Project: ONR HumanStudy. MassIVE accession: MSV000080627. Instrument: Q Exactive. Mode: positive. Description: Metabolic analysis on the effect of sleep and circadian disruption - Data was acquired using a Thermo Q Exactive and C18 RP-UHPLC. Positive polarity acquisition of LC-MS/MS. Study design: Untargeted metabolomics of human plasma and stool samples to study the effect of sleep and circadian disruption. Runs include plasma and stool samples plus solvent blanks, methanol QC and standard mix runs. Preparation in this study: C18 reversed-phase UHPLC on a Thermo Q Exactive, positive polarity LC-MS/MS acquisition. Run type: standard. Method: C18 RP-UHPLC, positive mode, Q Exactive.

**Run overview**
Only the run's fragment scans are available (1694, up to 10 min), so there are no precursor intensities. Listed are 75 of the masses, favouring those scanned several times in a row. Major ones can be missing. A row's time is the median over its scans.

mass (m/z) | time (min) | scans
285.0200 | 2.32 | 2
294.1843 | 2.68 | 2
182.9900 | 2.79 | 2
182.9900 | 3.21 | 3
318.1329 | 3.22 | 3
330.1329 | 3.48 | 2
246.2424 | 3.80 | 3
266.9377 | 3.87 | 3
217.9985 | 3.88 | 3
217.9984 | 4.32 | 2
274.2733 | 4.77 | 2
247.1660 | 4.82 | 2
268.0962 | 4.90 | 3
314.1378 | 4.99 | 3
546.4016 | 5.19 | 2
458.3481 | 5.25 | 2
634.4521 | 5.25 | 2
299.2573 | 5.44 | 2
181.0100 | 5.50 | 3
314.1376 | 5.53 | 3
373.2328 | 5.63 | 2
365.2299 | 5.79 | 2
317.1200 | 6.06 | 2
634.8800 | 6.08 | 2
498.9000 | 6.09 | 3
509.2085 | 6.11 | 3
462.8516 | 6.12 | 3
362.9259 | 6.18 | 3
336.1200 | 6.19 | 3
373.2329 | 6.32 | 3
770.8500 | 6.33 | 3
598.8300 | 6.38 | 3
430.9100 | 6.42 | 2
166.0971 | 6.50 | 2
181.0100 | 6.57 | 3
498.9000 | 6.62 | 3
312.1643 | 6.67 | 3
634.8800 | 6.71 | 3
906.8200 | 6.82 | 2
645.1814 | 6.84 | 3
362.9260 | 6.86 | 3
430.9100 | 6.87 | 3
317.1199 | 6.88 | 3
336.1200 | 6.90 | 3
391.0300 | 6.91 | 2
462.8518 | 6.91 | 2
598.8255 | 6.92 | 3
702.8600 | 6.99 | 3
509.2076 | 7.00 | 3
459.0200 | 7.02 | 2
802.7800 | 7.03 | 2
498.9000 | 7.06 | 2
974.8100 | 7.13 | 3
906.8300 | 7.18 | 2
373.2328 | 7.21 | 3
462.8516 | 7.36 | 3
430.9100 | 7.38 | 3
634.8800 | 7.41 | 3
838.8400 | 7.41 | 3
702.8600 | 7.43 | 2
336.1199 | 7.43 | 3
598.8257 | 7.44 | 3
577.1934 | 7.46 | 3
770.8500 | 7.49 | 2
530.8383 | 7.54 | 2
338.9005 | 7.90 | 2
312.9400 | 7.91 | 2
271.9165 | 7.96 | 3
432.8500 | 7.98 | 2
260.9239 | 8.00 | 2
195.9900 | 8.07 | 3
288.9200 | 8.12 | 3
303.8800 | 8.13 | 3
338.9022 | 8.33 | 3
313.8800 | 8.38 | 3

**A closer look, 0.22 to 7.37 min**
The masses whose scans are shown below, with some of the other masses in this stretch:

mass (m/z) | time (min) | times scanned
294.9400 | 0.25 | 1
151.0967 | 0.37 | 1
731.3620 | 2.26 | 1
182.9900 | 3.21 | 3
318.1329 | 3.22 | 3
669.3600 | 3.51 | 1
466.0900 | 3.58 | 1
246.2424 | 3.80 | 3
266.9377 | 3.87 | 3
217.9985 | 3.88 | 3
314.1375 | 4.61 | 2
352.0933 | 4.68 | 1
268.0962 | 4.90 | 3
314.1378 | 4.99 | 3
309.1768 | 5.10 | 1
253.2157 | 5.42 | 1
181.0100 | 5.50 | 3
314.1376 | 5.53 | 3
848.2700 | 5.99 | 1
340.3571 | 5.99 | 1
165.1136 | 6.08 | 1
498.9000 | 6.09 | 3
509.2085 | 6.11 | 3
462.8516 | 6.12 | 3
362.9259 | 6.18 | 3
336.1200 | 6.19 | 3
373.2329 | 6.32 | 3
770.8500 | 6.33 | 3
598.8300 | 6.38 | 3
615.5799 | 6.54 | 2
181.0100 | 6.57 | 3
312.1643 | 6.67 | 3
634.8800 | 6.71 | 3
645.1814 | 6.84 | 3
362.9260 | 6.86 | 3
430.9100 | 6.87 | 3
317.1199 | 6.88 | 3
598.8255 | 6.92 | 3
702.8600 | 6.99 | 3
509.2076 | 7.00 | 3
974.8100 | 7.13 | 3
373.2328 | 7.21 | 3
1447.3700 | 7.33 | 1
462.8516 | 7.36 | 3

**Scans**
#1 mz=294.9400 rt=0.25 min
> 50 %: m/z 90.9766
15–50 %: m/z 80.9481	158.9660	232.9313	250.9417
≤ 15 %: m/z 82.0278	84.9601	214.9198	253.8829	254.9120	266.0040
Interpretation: Reads as salt cluster ion.

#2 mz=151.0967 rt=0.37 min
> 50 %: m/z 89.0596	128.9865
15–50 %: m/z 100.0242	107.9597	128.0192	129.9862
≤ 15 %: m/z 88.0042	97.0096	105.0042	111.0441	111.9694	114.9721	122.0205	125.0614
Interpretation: Unassigned.

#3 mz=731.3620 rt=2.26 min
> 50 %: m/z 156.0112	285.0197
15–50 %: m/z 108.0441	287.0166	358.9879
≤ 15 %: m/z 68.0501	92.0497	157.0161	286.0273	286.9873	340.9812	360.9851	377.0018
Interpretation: Not annotated.

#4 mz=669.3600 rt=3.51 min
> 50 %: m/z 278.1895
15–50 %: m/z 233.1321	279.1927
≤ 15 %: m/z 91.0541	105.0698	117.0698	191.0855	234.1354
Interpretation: Not annotated.

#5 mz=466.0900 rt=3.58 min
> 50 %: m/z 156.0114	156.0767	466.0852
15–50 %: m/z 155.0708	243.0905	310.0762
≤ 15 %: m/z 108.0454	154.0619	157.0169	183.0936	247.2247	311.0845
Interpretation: Unassigned.

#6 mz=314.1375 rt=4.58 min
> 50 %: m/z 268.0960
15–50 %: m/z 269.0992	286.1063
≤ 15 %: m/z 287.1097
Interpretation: Coumarin 314, CCOC(=O)c1cc2cc3c4c(c2oc1=O)CCCN4CCC3 or a close isomer (C18H19NO4, [M+H]+).
Peak assignments:
- 286.1063: C16H16NO4+ loss of C2H4
- 268.0960: C16H14NO3+ loss of C2H6O
Ranked candidates for C18H19NO4 [M+H]+:
- Coumarin 314, CCOC(=O)c1cc2cc3c4c(c2oc1=O)CCCN4CCC3: 0.49
- not listed: 0.51

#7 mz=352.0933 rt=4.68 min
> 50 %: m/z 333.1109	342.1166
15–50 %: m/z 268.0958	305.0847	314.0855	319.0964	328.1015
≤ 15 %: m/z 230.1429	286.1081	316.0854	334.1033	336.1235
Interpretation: Elutes with scan 6, and the two masses fit one molecule, C18H19NO4, as [M+H]+ there and [M+K]+ here. So this ion is probably C18H19KNO4+.

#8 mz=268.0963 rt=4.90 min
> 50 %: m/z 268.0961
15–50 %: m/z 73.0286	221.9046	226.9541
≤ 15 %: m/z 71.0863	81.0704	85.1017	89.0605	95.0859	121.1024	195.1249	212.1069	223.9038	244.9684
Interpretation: Tentative composition C16H14NO3+. A better scan would help confirm this.

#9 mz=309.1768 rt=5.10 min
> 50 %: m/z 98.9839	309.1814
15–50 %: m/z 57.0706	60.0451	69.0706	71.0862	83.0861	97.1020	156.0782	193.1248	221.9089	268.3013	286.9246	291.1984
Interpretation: No confident match or formula.

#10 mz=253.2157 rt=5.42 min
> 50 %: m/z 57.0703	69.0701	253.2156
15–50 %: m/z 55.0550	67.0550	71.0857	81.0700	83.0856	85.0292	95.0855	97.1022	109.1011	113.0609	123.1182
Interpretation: Ion formula C16H29O2+; adduct and structure open. A better scan would help confirm this.
Peak assignments:
- 253.2156: C16H29O2+ (precursor)
- 109.1011: C8H13+ loss of C8H16O2
- 95.0855: C7H11+ loss of C9H18O2
- 85.0292: C4H5O2+ loss of C12H24
- 83.0856: C6H11+ loss of C10H18O2
- 81.0700: C6H9+ loss of C10H20O2
- 71.0857: C5H11+ loss of C11H18O2
- 69.0701: C5H9+ loss of C11H20O2
- 67.0550: C5H7+ loss of C11H22O2
- 57.0703: C4H9+ loss of C12H20O2
- 55.0550: C4H7+ loss of C12H22O2

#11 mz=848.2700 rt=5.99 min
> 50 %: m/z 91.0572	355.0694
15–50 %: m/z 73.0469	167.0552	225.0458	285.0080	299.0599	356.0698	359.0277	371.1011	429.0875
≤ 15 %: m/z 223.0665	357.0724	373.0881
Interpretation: Reads as siloxane background ion.

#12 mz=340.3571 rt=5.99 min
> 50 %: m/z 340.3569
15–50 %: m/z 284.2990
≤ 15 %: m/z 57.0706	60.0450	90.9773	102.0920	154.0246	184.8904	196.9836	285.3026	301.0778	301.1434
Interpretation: Tentative composition C22H46NO+.

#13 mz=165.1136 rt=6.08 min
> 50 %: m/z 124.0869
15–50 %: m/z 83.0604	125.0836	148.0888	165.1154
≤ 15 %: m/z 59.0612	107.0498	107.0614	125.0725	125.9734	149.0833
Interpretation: Ion formula C8H13N4+; adduct and structure open. A better scan would help confirm this.
Peak assignments:
- 124.0869: C6H10N3+ loss of C2H3N
- 83.0604: C4H7N2+ loss of C4H6N2
- 59.0612: C2H7N2+ loss of C6H6N2

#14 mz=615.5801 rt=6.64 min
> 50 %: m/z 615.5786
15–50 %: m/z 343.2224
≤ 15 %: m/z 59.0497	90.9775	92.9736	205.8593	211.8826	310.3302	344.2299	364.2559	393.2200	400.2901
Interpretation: Tentative composition C38H76N2NaO2+. This ion alone may not settle the call.

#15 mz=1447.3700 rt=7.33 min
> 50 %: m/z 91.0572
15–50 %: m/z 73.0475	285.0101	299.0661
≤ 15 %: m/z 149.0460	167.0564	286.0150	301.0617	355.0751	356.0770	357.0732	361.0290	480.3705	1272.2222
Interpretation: No annotation.

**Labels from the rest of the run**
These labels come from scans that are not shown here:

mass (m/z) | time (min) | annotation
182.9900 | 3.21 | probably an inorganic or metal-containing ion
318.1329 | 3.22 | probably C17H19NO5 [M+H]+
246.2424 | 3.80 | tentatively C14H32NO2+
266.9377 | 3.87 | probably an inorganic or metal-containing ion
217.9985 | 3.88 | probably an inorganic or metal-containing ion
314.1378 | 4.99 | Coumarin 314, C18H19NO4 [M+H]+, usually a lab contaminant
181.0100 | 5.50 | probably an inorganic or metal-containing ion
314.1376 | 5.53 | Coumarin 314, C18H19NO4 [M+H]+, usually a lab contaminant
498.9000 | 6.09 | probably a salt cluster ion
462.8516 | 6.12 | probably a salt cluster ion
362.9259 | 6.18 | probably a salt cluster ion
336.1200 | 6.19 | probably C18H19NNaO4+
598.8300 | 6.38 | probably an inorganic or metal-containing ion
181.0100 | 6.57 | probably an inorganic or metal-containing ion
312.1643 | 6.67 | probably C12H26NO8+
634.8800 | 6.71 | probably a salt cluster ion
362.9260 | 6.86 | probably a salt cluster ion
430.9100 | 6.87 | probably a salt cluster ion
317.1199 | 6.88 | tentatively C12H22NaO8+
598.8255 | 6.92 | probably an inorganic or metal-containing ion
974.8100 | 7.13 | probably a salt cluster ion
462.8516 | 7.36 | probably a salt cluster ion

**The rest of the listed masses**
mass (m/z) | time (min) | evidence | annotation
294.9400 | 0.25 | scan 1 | probably a salt cluster ion
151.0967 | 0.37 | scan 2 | no label
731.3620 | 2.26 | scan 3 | no label
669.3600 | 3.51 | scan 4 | no label
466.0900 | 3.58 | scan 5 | no label
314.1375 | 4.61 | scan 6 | Coumarin 314 or an isomer, C18H19NO4 [M+H]+, usually a lab contaminant
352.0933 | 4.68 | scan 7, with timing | probably [M+K]+ of the molecule that gives 314.1375 (Coumarin 314 or an isomer), usually a lab contaminant
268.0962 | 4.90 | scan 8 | tentatively C16H14NO3+
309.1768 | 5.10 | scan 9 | no label
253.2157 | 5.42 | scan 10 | probably C16H29O2+
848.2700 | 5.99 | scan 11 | probably a siloxane background ion
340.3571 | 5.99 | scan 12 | tentatively C22H46NO+
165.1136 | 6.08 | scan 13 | probably C8H13N4+
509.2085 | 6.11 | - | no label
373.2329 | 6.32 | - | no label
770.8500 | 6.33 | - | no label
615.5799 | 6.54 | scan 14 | tentatively C38H76N2NaO2+
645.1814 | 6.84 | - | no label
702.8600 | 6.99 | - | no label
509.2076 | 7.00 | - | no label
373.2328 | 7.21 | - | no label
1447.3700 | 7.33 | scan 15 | no label

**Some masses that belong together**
- At 4.61 min, 2 masses probably come from one molecule, Coumarin 314 or an isomer (C18H19NO4), usually a lab contaminant: 314.1375 [M+H]+ and 352.0933 [M+K]+.